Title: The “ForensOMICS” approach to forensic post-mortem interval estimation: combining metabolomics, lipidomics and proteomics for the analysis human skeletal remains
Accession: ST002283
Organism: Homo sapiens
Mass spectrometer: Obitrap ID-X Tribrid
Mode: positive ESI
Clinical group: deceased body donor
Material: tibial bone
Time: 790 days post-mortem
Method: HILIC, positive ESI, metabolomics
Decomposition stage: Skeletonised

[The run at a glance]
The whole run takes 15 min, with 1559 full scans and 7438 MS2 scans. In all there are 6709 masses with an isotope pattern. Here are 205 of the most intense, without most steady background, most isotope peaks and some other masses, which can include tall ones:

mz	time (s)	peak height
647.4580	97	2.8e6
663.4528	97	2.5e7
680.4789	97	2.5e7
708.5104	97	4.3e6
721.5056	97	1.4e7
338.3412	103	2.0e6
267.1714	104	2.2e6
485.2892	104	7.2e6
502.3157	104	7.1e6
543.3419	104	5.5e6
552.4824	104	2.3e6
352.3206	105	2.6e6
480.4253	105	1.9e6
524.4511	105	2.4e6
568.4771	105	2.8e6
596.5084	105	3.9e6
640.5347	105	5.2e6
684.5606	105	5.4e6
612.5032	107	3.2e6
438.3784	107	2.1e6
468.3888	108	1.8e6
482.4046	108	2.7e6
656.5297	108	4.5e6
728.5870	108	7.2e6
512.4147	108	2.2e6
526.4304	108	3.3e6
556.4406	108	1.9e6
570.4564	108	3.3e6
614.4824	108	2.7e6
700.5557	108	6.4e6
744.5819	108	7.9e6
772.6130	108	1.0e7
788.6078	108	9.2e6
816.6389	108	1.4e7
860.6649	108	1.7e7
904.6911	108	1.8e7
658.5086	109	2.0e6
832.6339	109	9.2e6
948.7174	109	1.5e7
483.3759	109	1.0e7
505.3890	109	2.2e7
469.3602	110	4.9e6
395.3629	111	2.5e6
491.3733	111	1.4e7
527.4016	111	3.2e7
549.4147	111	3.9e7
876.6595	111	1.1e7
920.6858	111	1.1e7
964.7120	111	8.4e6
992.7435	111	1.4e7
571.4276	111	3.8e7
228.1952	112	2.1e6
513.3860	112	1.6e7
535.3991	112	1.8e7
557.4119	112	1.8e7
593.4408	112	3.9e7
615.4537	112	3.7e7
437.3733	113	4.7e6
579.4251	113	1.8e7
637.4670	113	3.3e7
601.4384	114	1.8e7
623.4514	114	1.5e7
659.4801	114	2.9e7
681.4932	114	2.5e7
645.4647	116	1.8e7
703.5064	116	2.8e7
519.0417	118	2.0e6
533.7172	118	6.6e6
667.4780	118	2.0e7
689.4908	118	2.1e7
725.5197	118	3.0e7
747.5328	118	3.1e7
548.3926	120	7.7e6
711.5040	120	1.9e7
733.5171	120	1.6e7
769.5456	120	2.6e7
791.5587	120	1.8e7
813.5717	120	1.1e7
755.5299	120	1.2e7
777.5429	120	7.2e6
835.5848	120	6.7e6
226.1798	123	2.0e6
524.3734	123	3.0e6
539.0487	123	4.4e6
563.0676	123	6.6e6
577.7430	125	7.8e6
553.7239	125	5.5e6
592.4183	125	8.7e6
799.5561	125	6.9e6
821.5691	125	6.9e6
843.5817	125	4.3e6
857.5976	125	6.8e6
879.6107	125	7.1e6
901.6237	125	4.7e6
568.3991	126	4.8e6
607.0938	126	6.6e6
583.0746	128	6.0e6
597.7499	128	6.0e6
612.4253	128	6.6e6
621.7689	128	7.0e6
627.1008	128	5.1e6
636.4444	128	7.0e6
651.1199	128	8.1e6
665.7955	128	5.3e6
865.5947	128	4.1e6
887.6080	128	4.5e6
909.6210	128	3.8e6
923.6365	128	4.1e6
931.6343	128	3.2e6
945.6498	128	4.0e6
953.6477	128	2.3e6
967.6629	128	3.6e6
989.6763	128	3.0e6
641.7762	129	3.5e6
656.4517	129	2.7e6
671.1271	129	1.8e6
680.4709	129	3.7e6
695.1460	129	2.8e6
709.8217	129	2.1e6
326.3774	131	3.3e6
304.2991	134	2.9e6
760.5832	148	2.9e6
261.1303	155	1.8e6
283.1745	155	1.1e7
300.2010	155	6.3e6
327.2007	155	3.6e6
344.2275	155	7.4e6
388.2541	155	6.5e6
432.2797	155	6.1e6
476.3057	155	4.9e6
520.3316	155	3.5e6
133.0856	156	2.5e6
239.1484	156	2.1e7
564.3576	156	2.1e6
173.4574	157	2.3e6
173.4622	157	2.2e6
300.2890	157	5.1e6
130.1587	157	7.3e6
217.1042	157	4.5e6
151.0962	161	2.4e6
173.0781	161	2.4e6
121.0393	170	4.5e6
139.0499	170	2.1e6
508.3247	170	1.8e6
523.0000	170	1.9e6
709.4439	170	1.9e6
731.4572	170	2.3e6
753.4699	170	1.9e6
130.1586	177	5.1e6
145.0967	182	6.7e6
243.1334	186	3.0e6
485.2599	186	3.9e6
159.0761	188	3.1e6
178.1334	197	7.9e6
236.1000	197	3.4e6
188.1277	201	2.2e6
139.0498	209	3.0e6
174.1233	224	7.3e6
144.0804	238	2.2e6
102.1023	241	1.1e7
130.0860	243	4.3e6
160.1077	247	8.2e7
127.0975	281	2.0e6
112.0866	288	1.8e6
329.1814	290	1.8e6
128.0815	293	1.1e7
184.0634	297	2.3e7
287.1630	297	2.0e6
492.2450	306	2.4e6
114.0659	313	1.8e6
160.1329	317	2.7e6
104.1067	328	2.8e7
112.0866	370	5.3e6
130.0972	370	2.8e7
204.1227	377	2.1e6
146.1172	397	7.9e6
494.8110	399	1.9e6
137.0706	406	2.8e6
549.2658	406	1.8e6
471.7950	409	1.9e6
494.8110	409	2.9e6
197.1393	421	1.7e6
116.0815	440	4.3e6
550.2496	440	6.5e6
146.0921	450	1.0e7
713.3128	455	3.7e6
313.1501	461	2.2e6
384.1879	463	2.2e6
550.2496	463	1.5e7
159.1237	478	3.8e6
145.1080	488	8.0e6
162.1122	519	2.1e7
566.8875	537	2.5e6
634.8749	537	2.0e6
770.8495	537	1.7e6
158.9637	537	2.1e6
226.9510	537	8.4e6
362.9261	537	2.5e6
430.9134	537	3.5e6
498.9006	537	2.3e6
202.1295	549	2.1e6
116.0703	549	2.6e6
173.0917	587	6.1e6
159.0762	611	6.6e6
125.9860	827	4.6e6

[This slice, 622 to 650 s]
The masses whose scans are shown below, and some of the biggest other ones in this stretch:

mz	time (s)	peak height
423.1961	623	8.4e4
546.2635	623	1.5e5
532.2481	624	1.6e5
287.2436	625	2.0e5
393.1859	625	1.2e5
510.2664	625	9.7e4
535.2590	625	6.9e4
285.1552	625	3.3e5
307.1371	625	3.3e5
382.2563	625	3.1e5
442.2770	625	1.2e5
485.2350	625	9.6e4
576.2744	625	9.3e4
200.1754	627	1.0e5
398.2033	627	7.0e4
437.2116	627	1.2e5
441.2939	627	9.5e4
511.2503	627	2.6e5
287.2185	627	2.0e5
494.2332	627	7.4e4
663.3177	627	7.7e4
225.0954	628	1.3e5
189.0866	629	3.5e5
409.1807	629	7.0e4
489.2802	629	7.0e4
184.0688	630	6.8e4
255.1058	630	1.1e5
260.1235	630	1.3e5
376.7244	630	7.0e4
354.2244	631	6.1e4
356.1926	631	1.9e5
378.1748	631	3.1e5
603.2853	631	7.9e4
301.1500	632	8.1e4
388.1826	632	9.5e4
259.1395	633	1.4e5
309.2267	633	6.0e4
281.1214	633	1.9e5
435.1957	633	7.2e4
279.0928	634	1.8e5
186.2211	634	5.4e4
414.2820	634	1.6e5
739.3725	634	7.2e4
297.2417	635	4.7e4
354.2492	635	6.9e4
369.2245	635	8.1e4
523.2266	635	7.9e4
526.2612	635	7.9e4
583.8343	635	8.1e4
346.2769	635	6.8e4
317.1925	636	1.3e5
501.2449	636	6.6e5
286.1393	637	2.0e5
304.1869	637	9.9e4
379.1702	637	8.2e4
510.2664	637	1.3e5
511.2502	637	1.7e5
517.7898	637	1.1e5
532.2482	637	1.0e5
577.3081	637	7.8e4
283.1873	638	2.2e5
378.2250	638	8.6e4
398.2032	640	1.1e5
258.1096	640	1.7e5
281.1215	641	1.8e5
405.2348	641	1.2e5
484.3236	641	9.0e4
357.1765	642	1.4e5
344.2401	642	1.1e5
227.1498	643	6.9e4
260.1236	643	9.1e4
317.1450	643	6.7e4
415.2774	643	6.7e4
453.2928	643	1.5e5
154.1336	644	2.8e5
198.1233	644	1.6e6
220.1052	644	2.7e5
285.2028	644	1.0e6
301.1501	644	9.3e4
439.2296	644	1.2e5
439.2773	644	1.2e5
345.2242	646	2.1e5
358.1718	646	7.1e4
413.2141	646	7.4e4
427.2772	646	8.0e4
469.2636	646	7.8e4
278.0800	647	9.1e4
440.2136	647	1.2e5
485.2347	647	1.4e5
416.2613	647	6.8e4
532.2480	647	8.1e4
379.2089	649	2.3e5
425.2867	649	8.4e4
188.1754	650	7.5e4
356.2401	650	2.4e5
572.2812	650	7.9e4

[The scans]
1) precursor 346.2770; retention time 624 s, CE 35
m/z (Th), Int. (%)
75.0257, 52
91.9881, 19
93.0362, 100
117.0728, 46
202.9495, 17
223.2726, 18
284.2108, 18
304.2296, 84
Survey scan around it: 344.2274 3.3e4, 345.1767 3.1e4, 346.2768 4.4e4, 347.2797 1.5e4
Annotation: Precursor loses C3H6 to 304.2296. Tentative formulas, best first: C19H40NO2S+ 0.11. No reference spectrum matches.

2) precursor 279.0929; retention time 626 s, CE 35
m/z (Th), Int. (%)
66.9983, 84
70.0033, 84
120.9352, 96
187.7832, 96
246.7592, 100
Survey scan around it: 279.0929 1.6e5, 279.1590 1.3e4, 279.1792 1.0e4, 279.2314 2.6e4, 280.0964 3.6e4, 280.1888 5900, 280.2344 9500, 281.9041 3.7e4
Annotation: Best ion formula, uncertain: C8H15N4O7+. Much of the strong signal is not assigned to this ion.

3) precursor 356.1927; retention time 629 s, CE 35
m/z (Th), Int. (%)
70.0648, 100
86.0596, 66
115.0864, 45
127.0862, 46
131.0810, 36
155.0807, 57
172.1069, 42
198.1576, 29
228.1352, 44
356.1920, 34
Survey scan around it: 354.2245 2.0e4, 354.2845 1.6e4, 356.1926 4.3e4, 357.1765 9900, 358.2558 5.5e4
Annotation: Likely formula C15H25N5O5 ([M+H]+, ion C15H26N5O5+). Class: Polypeptides.
Fragment ions:
356.1920 C15H26N5O5+ precursor
172.1069 C7H14N3O2+
155.0807 C7H11N2O2+
131.0810 C5H11N2O2+
127.0862 C6H11N2O+
115.0864 C5H11N2O+
86.0596 C4H8NO+
70.0648 C4H8N+

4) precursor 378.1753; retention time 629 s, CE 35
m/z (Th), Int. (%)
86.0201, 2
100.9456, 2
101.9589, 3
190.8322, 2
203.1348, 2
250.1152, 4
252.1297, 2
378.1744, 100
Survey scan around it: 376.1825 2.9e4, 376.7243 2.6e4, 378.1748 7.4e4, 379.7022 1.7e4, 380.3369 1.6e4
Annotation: The ion is C15H25N5NaO5+. This ion alone may not settle the call.

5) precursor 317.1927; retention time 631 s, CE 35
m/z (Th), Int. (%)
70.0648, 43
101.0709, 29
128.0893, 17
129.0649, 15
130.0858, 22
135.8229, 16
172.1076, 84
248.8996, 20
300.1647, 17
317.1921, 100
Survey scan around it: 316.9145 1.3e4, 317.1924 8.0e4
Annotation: Likely formula C12H24N6O4 ([M+H]+, ion C12H25N6O4+). A better scan would help confirm this.
Fragment ions:
317.1921 C12H25N6O4+ precursor
300.1647 C12H22N5O4+ loss of NH3
172.1076 C7H14N3O2+
130.0858 C6H12NO2+
129.0649 C5H9N2O2+
101.0709 C4H9N2O+
70.0648 C4H8N+

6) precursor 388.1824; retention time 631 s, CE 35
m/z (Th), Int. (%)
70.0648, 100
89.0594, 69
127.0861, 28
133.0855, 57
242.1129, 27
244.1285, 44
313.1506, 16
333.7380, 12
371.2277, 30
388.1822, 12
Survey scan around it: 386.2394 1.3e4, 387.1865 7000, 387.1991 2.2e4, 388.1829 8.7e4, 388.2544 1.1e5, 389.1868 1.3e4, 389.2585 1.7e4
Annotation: No formula scored well. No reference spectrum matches. The spectrum may be mixed.

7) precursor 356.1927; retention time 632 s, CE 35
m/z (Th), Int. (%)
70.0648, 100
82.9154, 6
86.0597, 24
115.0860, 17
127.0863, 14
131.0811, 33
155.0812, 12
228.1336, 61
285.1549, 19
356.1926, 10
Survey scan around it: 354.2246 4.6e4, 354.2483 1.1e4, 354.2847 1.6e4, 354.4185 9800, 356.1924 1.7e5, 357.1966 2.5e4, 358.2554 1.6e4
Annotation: Likely formula C15H25N5O5 ([M+H]+, ion C15H26N5O5+). Class: Polypeptides.
Fragment ions:
356.1926 C15H26N5O5+ precursor
285.1549 C12H21N4O4+ loss of C3H5NO
228.1336 C10H18N3O3+
155.0812 C7H11N2O2+
131.0811 C5H11N2O2+
127.0863 C6H11N2O+
115.0860 C5H11N2O+
86.0597 C4H8NO+
70.0648 C4H8N+

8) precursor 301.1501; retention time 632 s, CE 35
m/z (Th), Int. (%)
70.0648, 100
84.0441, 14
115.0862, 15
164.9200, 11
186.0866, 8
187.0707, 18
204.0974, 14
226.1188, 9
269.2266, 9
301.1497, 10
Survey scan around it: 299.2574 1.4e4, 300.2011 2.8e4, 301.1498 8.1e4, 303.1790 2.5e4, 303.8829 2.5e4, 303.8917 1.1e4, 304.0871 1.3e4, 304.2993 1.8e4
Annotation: Likely Pro-Gln-Gly, NC(=O)CCC(NC(=O)C1CCCN1)C(=O)NCC(=O)O or a close isomer (C12H20N4O5, [M+H]+).
Fragment ions:
301.1497 C12H21N4O5+ precursor
204.0974 C7H14N3O4+ loss of C5H7NO
187.0707 C7H11N2O4+
186.0866 C7H12N3O3+
115.0862 C5H11N2O+
84.0441 C4H6NO+
70.0648 C4H8N+

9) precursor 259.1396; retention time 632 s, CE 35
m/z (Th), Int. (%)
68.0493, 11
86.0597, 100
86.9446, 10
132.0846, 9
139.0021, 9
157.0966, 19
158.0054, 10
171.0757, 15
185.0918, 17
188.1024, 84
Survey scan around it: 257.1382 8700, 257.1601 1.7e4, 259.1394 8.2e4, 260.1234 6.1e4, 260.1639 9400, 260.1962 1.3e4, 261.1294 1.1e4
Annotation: Likely formula C10H18N4O4 ([M+H]+, ion C10H19N4O4+). Class: Carboxylic acids and derivatives.
Chance of each structure for C10H18N4O4 [M+H]+:
0.23 CC(N)C(=O)N1CC(O)CC1C(=O)NCC(N)=O (in silico)
0.77 none of these
Fragment ions:
188.1024 C7H14N3O3+ loss of C3H5NO
185.0918 C8H13N2O3+ loss of C2H6N2O
171.0757 C7H11N2O3+ loss of C3H8N2O
157.0966 C7H13N2O2+
86.0597 C4H8NO+
68.0493 C4H6N+

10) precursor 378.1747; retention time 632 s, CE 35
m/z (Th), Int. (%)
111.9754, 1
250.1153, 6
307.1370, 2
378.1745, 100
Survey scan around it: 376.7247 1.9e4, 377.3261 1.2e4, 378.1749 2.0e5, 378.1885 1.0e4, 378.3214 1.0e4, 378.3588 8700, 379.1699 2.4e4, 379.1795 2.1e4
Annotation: Likely formula C15H25N5O5 ([M+Na]+, ion C15H25N5NaO5+). Class: Polypeptides. This ion alone may not settle the call.
Fragment ions:
378.1745 C15H25N5NaO5+ precursor
307.1370 C12H20N4NaO4+ loss of C3H5NO
250.1153 C10H17N3NaO3+

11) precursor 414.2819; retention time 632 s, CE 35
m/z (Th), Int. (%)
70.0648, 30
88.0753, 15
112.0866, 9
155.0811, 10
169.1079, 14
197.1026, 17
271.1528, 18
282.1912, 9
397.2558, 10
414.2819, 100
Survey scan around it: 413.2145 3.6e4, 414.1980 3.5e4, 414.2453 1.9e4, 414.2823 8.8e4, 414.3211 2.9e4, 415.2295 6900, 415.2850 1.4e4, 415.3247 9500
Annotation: Precursor loses NH3 to 397.2558. No formula scored well. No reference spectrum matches.

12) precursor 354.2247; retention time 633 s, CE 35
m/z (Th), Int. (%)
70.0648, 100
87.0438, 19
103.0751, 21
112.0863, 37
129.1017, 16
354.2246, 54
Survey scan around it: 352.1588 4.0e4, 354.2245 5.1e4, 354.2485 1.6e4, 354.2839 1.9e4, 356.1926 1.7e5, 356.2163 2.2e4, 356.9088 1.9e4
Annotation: No formula scored well. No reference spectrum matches.

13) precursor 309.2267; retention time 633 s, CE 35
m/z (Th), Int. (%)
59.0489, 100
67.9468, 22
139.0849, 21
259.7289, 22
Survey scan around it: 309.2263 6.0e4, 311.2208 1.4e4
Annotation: [M+H]+ of C15H32O6; best candidate, uncertain: PPG (5), CC(O)COC(C)COC(C)COC(C)COC(C)CO.
Chance of each structure for C15H32O6 [M+H]+:
0.59 PPG (5), CC(O)COC(C)COC(C)COC(C)COC(C)CO
0.41 none of these
Fragment ions:
59.0489 C3H7O+

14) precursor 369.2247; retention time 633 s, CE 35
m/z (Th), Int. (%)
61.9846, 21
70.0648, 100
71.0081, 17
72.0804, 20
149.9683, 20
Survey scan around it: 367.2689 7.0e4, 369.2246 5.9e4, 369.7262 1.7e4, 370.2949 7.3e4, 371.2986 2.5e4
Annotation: No formula scored well. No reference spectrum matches.

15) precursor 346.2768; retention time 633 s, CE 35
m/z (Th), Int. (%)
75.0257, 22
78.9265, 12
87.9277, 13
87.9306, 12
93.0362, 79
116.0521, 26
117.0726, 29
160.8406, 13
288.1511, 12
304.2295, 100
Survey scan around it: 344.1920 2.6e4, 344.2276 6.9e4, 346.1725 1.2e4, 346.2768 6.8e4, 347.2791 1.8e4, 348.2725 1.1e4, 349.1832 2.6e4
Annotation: Precursor loses C3H6 to 304.2295. Tentative formulas, best first: C19H40NO2S+ 0.30. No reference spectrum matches.

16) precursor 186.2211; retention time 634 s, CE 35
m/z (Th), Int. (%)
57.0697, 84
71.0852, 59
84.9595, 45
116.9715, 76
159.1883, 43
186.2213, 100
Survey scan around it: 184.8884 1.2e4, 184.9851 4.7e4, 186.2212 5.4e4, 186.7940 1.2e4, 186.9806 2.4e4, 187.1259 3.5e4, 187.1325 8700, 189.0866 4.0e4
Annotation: The ion is C12H28N+.

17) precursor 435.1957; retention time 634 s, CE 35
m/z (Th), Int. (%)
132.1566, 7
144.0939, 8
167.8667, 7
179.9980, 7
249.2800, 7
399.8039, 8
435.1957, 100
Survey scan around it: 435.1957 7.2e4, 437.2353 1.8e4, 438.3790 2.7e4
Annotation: Best ion formula, uncertain: C17H28N6NaO6+. This ion alone may not settle the call.

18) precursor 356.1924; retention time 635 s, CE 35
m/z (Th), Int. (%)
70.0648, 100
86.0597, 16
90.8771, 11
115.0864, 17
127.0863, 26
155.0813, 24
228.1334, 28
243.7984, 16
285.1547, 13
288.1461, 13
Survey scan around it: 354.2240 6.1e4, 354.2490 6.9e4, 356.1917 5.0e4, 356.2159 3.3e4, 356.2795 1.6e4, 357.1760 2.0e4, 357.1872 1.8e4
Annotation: Likely formula C15H25N5O5 ([M+H]+, ion C15H26N5O5+). Class: Polypeptides.
Fragment ions:
285.1547 C12H21N4O4+ loss of C3H5NO
228.1334 C10H18N3O3+
155.0813 C7H11N2O2+
127.0863 C6H11N2O+
115.0864 C5H11N2O+
86.0597 C4H8NO+
70.0648 C4H8N+

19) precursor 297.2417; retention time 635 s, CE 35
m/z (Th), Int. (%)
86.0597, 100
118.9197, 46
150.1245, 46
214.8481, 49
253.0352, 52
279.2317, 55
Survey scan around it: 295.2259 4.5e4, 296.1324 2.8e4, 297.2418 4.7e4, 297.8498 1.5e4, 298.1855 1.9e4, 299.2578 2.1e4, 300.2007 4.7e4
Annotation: Likely formula C18H32O3 ([M+H]+, ion C18H33O3+). Much of the strong signal is not assigned to this ion.

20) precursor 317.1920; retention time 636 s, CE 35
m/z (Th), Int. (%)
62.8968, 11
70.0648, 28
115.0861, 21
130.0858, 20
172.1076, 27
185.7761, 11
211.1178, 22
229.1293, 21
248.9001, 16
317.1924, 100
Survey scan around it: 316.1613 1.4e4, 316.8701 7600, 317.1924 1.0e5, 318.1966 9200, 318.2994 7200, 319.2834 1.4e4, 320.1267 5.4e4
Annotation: Likely formula C12H24N6O4 ([M+H]+, ion C12H25N6O4+). A better scan would help confirm this.
Fragment ions:
317.1924 C12H25N6O4+ precursor
229.1293 C9H17N4O3+ loss of C3H8N2O
211.1178 C9H15N4O2+
172.1076 C7H14N3O2+
130.0858 C6H12NO2+
115.0861 C5H11N2O+
70.0648 C4H8N+

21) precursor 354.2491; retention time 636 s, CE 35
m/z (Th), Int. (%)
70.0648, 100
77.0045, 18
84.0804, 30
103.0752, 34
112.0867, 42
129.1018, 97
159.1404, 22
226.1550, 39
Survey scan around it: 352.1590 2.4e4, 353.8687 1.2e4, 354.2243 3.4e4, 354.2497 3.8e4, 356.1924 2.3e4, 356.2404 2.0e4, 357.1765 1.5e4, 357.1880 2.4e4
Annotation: No formula scored well. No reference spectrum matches. The spectrum may be mixed.

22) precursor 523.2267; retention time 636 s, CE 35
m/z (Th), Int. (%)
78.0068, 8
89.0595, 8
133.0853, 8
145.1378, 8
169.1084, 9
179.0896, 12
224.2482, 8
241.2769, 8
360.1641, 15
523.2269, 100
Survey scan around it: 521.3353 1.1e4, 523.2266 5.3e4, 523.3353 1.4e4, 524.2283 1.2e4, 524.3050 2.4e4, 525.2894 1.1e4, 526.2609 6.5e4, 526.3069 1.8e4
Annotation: Tentatively Arg-Tyr-Tyr, NC(N)=NCCCC(N)C(=O)NC(Cc1ccc(O)cc1)C(=O)NC(Cc1ccc(O)cc1)C(=O)O or a related isomer (C24H32N6O6, [M+Na]+). Class: Polypeptides. This ion alone may not settle the call.
Fragment ions:
523.2269 C24H32N6NaO6+ precursor
360.1641 C17H25N2NaO5+•
179.0896 C6H12N4NaO+
169.1084 C7H13N4O+

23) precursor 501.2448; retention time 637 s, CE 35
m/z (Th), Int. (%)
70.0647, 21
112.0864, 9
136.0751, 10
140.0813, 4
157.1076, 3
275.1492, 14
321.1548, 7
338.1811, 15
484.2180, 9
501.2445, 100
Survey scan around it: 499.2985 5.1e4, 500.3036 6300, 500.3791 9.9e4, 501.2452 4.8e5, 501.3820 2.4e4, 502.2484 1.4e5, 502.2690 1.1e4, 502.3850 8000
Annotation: Appears at about the same time as scan 22, and the two masses fit one molecule, C24H32N6O6, as [M+Na]+ there and [M+H]+ here. Tentatively Arg-Tyr-Tyr, NC(N)=NCCCC(N)C(=O)NC(Cc1ccc(O)cc1)C(=O)NC(Cc1ccc(O)cc1)C(=O)O or a related isomer (C24H32N6O6, [M+H]+). Class: Polypeptides.
Fragment ions:
501.2445 C24H33N6O6+ precursor
484.2180 C24H30N5O6+ loss of NH3
338.1811 C15H24N5O4+
321.1548 C15H21N4O4+
275.1492 C14H19N4O2+
157.1076 C6H13N4O+
140.0813 C6H10N3O+
136.0751 C8H10NO+
112.0864 C5H10N3+
70.0647 C4H8N+

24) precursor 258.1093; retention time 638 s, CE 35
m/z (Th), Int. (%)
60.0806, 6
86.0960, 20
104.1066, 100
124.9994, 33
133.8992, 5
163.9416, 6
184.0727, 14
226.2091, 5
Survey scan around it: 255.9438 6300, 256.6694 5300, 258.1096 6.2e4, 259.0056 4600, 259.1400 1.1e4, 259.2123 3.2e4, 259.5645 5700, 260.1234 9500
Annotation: Level 2: Glycero-3-phosphocholine | C8H21NO6P | [M]+ | C[N+](C)(C)CCOP(=O)(O)OCC(O)CO No standard was run, so an isomer is possible.
Fragment ions:
184.0727 C5H15NO4P+ loss of C3H6O2
124.9994 C2H6O4P+
104.1066 C5H14NO+
86.0960 C5H12N+
60.0806 C3H10N+

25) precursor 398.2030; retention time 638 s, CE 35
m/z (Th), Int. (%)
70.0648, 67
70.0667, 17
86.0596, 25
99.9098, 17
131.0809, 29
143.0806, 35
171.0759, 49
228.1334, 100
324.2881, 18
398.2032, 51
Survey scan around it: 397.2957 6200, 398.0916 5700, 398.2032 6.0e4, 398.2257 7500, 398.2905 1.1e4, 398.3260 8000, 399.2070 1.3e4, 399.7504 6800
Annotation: Likely formula C17H27N5O6 ([M+H]+, ion C17H28N5O6+). Class: Carboxylic acids and derivatives.
Fragment ions:
398.2032 C17H28N5O6+ precursor
228.1334 C10H18N3O3+
171.0759 C7H11N2O3+
143.0806 C6H11N2O2+
131.0809 C5H11N2O2+
86.0596 C4H8NO+
70.0648 C4H8N+

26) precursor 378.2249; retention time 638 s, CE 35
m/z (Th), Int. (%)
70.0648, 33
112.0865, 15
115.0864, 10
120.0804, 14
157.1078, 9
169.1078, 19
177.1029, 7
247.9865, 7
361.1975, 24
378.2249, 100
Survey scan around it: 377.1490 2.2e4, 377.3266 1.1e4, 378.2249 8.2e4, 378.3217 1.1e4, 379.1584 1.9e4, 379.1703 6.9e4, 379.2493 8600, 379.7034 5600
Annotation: Likely formula C17H27N7O3 ([M+H]+, ion C17H28N7O3+).
Chance of each structure for C17H27N7O3 [M+H]+:
0.14 N=C(N)NCCCC(N)C(=O)NCC(=O)NC(Cc1ccccc1)C(N)=O (in silico)
0.86 none of these
Fragment ions:
378.2249 C17H28N7O3+ precursor
361.1975 C17H25N6O3+ loss of NH3
169.1078 C7H13N4O+
157.1078 C6H13N4O+
120.0804 C8H10N+
115.0864 C5H11N2O+
112.0865 C5H10N3+
70.0648 C4H8N+

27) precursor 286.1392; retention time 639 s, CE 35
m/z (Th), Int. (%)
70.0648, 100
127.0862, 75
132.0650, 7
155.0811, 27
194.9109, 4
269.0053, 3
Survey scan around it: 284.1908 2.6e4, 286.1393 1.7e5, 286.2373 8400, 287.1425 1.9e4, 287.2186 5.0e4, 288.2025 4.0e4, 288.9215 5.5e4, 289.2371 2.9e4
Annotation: The ion is C12H20N3O5+. Class: Carboxylic acids and derivatives.
Fragment ions:
155.0811 C7H11N2O2+
132.0650 C5H10NO3+
127.0862 C6H11N2O+
70.0648 C4H8N+

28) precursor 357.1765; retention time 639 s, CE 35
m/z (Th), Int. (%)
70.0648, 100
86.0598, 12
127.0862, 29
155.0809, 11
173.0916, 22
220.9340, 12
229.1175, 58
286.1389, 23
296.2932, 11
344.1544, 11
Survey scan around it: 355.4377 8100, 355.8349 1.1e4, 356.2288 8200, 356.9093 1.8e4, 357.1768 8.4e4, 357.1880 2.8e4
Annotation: Likely formula C15H24N4O6 ([M+H]+, ion C15H25N4O6+). Class: Polypeptides.
Chance of each structure for C15H24N4O6 [M+H]+:
0.10 CC(N)C(=O)NCC(=O)N1CCCC1C(=O)N1CC(O)CC1C(=O)O (in silico)
0.90 none of these
Fragment ions:
286.1389 C12H20N3O5+ loss of C3H5NO
229.1175 C10H17N2O4+
173.0916 C7H13N2O3+
155.0809 C7H11N2O2+
127.0862 C6H11N2O+
86.0598 C4H8NO+
70.0648 C4H8N+

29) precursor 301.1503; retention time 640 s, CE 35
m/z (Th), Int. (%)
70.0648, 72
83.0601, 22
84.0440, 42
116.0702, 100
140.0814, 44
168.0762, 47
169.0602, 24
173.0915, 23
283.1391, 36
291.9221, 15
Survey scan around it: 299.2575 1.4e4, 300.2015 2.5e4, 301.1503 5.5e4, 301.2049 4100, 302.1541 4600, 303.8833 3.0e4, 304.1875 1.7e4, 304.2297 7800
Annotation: Tentatively Gln-Gly-Pro, NC(=O)CCC(N)C(=O)NCC(=O)N1CCCC1C(=O)O or a related isomer (C12H20N4O5, [M+H]+).
Fragment ions:
283.1391 C12H19N4O4+ loss of H2O
173.0915 C7H13N2O3+
169.0602 C7H9N2O3+
168.0762 C7H10N3O2+
140.0814 C6H10N3O+
116.0702 C5H10NO2+
84.0440 C4H6NO+
83.0601 C4H7N2+
70.0648 C4H8N+

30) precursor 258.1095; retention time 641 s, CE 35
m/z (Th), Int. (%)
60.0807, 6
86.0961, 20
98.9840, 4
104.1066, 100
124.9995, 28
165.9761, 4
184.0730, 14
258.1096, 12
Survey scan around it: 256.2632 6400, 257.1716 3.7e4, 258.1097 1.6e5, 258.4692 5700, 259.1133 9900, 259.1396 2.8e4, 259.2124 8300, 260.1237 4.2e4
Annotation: Neutral formula C8H20NO6P ([M+H]+); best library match Glycero-3-phosphocholine, SMILES O(CC[N+](C)(C)C)P(=O)([O-])OCC(O)CO. A positional isomer or stereoisomer could give the same spectrum.
Fragment ions:
258.1096 C8H21NO6P+ precursor
184.0730 C5H15NO4P+ loss of C3H6O2
124.9995 C2H6O4P+
104.1066 C5H14NO+
98.9840 H4O4P+
86.0961 C5H12N+
60.0807 C3H10N+

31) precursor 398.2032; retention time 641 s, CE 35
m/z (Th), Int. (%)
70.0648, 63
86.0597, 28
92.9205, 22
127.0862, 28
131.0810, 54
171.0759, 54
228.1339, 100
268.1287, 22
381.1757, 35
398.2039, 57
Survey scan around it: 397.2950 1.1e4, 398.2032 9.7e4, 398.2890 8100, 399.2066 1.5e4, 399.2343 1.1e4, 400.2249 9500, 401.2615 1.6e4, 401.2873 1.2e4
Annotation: Likely formula C17H27N5O6 ([M+H]+, ion C17H28N5O6+). Class: Carboxylic acids and derivatives.
Fragment ions:
398.2039 C17H28N5O6+ precursor
381.1757 C17H25N4O6+ loss of NH3
268.1287 C12H18N3O4+
228.1339 C10H18N3O3+
171.0759 C7H11N2O3+
131.0810 C5H11N2O2+
127.0862 C6H11N2O+
86.0597 C4H8NO+
70.0648 C4H8N+

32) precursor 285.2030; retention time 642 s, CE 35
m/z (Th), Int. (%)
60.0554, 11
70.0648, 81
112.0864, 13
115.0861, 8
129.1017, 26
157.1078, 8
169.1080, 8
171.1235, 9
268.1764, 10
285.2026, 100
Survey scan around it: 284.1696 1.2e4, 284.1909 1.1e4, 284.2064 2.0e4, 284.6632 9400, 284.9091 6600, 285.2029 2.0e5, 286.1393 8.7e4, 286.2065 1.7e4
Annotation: Likely formula C12H24N6O2 ([M+H]+, ion C12H25N6O2+).
Chance of each structure for C12H24N6O2 [M+H]+:
0.22 NC(N)=NCCCC(N)C(=O)NCC(=O)N1CCCC1 (in silico)
0.78 none of these
Fragment ions:
285.2026 C12H25N6O2+ precursor
268.1764 C12H22N5O2+ loss of NH3
171.1235 C7H15N4O+
169.1080 C7H13N4O+
157.1078 C6H13N4O+
129.1017 C6H13N2O+
115.0861 C5H11N2O+
112.0864 C5H10N3+
70.0648 C4H8N+

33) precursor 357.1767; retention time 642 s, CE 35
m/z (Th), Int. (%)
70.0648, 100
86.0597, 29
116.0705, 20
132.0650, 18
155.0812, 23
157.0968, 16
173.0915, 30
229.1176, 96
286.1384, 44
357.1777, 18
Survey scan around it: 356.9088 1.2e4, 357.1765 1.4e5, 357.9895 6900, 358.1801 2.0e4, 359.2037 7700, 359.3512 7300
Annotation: Likely formula C15H24N4O6 ([M+H]+, ion C15H25N4O6+).
Chance of each structure for C15H24N4O6 [M+H]+:
0.10 CC(N)C(=O)NCC(=O)N1CCCC1C(=O)N1CC(O)CC1C(=O)O (in silico)
0.90 none of these
Fragment ions:
357.1777 C15H25N4O6+ precursor
286.1384 C12H20N3O5+ loss of C3H5NO
229.1176 C10H17N2O4+
173.0915 C7H13N2O3+
157.0968 C7H13N2O2+
155.0812 C7H11N2O2+
132.0650 C5H10NO3+
116.0705 C5H10NO2+
86.0597 C4H8NO+
70.0648 C4H8N+

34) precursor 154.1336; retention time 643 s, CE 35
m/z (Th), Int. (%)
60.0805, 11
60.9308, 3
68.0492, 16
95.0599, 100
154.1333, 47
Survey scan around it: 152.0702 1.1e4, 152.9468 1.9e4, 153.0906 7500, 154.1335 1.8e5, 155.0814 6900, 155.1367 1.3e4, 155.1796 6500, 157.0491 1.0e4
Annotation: The ion is C8H16N3+. May be an in-source fragment.
Fragment ions:
154.1333 C8H16N3+ precursor
95.0599 C5H7N2+ loss of C3H9N
68.0492 C4H6N+ loss of C4H10N2
60.0805 C3H10N+ loss of C5H6N2

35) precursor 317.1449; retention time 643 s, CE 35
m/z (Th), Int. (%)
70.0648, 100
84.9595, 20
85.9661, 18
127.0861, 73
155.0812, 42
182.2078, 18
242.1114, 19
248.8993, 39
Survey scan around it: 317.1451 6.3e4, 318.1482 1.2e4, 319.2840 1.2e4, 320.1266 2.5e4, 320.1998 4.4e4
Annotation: Best ion formula, uncertain: C12H21N4O6+.
Fragment ions:
155.0812 C7H11N2O2+
127.0861 C6H11N2O+
70.0648 C4H8N+

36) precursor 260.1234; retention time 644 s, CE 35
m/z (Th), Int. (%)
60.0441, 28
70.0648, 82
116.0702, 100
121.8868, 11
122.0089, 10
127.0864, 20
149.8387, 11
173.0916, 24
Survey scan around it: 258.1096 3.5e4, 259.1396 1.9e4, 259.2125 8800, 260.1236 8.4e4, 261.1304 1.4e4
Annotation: The ion is C10H18N3O5+. Class: Polypeptides. May be an in-source fragment.
Fragment ions:
173.0916 C7H13N2O3+ loss of C3H5NO2
127.0864 C6H11N2O+
122.0089 C2H4NO5+
116.0702 C5H10NO2+
70.0648 C4H8N+
60.0441 C2H6NO+

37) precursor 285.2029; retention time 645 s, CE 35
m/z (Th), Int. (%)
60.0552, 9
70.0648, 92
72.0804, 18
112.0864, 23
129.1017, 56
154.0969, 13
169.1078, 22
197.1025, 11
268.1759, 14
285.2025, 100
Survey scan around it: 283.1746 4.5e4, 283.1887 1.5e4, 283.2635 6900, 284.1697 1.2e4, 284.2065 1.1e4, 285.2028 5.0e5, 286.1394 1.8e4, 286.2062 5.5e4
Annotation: Likely formula C12H24N6O2 ([M+H]+, ion C12H25N6O2+). Class: Carboxylic acids and derivatives.
Chance of each structure for C12H24N6O2 [M+H]+:
0.22 NC(N)=NCCCC(N)C(=O)NCC(=O)N1CCCC1 (in silico)
0.78 none of these
Fragment ions:
285.2025 C12H25N6O2+ precursor
268.1759 C12H22N5O2+ loss of NH3
197.1025 C8H13N4O2+ loss of C4H12N2
169.1078 C7H13N4O+
154.0969 C7H12N3O+
129.1017 C6H13N2O+
112.0864 C5H10N3+
72.0804 C4H10N+
70.0648 C4H8N+

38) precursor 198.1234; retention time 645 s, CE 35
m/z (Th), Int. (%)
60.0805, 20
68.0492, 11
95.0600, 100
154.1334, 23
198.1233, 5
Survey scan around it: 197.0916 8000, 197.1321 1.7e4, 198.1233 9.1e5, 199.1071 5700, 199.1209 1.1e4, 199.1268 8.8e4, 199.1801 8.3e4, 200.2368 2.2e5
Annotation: The ion is C9H16N3O2+. Class: Carboxylic acids and derivatives.
Fragment ions:
198.1233 C9H16N3O2+ precursor
154.1334 C8H16N3+ loss of CO2
95.0600 C5H7N2+
68.0492 C4H6N+
60.0805 C3H10N+

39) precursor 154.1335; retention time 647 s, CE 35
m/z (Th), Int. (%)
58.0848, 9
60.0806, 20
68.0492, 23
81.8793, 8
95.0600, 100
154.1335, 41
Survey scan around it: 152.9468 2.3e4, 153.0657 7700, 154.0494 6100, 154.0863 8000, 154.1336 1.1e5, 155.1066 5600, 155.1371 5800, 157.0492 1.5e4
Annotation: Appears at about the same time as scan 38, which has this ion among its fragments, so it may be a piece broken off in the ion source. From this scan alone: The ion is C8H16N3+. May be an in-source fragment.
Fragment ions:
154.1335 C8H16N3+ precursor
95.0600 C5H7N2+ loss of C3H9N
68.0492 C4H6N+ loss of C4H10N2
60.0806 C3H10N+ loss of C5H6N2

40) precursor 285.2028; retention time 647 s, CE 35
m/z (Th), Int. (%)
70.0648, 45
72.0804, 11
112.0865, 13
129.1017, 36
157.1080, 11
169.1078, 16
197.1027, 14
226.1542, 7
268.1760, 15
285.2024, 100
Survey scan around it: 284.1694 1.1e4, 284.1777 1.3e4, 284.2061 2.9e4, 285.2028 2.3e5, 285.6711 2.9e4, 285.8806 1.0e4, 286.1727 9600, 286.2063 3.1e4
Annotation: Likely formula C12H24N6O2 ([M+H]+, ion C12H25N6O2+). Class: Carboxylic acids and derivatives.
Chance of each structure for C12H24N6O2 [M+H]+:
0.22 NC(N)=NCCCC(N)C(=O)NCC(=O)N1CCCC1 (in silico)
0.78 none of these
Fragment ions:
285.2024 C12H25N6O2+ precursor
268.1760 C12H22N5O2+ loss of NH3
226.1542 C11H20N3O2+ loss of CH5N3
197.1027 C8H13N4O2+ loss of C4H12N2
169.1078 C7H13N4O+
157.1080 C6H13N4O+
129.1017 C6H13N2O+
112.0865 C5H10N3+
72.0804 C4H10N+
70.0648 C4H8N+

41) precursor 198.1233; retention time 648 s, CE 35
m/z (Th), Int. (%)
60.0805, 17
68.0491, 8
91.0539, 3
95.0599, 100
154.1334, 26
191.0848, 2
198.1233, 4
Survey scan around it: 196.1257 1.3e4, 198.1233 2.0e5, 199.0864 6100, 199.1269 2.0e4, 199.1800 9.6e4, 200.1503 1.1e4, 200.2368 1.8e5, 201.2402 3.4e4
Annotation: The ion is C9H16N3O2+. Class: Carboxylic acids and derivatives.
Fragment ions:
198.1233 C9H16N3O2+ precursor
154.1334 C8H16N3+ loss of CO2
95.0599 C5H7N2+
68.0491 C4H6N+
60.0805 C3H10N+

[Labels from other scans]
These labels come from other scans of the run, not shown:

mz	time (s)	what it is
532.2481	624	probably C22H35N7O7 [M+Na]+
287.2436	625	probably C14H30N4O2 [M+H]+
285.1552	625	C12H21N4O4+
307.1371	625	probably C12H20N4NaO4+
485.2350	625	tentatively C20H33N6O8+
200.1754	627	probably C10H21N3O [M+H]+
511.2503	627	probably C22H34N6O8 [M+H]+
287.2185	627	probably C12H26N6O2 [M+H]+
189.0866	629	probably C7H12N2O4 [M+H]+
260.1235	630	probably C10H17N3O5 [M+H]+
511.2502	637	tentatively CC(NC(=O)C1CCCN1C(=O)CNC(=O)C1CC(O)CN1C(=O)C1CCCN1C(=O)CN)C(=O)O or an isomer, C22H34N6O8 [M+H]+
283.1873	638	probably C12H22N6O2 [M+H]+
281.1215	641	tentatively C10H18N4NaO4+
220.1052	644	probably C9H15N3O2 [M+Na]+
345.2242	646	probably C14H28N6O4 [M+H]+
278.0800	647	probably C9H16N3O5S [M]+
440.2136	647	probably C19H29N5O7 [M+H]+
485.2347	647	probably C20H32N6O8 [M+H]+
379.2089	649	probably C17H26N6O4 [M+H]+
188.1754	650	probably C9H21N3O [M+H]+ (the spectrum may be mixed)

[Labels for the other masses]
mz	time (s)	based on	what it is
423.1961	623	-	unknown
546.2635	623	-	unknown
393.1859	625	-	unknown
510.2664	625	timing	probably [M+H]+ of the molecule that gives 532.2481 (C22H35N7O7)
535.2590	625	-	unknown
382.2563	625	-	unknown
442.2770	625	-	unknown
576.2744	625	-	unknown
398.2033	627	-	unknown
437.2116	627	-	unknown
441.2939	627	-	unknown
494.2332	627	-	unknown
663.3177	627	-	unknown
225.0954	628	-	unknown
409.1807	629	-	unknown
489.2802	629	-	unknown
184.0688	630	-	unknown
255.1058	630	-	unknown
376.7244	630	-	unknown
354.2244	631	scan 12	unknown
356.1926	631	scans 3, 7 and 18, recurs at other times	probably C15H25N5O5 [M+H]+ (perhaps background, or a peak's tail)
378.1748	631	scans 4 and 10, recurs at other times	probably C15H25N5O5 [M+Na]+ (perhaps background, or a peak's tail)
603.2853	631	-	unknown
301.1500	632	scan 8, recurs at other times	likely Pro-Gln-Gly or an isomer, C12H20N4O5 [M+H]+ (perhaps background, or a peak's tail)
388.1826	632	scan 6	unknown
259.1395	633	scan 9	probably C10H18N4O4 [M+H]+
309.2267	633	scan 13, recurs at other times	tentatively PPG (5), C15H32O6 [M+H]+, usually a lab contaminant (perhaps background, or a peak's tail)
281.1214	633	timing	probably [M+Na]+ of the molecule that gives 259.1395 (C10H18N4O4)
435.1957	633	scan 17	tentatively C17H28N6NaO6+
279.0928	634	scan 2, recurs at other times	tentatively C8H15N4O7+ (the spectrum may be mixed) (perhaps background, or a peak's tail)
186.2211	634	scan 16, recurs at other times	probably C12H28N+ (perhaps background, or a peak's tail)
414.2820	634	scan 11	unknown
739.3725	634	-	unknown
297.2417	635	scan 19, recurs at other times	probably C18H32O3 [M+H]+ (the spectrum may be mixed) (perhaps background, or a peak's tail)
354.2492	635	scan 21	unknown
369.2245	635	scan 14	unknown
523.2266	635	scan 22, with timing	probably [M+Na]+ of the molecule that gives 501.2449 (tentatively Arg-Tyr-Tyr or an isomer)
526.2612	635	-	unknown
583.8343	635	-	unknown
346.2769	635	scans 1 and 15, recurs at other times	unknown (perhaps background, or a peak's tail)
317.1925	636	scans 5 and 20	probably C12H24N6O4 [M+H]+
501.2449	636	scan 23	tentatively Arg-Tyr-Tyr or an isomer, C24H32N6O6 [M+H]+
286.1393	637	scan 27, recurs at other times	C12H20N3O5+ (perhaps background, or a peak's tail)
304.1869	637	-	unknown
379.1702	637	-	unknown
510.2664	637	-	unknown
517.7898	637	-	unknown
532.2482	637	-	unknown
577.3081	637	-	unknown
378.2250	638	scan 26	probably C17H27N7O3 [M+H]+
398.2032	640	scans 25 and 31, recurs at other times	probably C17H27N5O6 [M+H]+ (perhaps background, or a peak's tail)
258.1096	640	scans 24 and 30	putatively Glycero-3-phosphocholine, C8H21NO6P [M]+
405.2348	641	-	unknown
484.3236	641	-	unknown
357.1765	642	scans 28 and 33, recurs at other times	probably C15H24N4O6 [M+H]+ (perhaps background, or a peak's tail)
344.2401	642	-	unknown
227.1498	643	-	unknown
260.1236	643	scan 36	C10H18N3O5+
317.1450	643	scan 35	tentatively C12H21N4O6+
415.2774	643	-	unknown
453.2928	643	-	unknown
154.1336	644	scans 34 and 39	C8H16N3+
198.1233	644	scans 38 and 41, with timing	probably [M+H]+ of the molecule that gives 220.1052 (C9H15N3O2)
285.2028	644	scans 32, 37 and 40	probably C12H24N6O2 [M+H]+
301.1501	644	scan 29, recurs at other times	tentatively Gln-Gly-Pro or an isomer, C12H20N4O5 [M+H]+ (perhaps background, or a peak's tail)
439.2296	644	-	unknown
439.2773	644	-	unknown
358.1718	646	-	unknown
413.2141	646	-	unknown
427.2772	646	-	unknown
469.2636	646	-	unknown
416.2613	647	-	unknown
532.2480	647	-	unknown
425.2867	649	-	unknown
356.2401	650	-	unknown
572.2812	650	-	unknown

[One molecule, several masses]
- At 624 s, 2 masses probably come from one molecule, C22H35N7O7: 532.2481 [M+Na]+ and 510.2664 [M+H]+.
- At 633 s, 2 masses probably come from one molecule, C10H18N4O4: 259.1395 [M+H]+ and 281.1214 [M+Na]+.
- At 636 s, 2 masses probably come from one molecule, tentatively Arg-Tyr-Tyr or an isomer (C24H32N6O6): 501.2449 [M+H]+ and 523.2266 [M+Na]+.
- At 644 s, 2 masses probably come from one molecule, C9H15N3O2: 220.1052 [M+Na]+ and 198.1233 [M+H]+.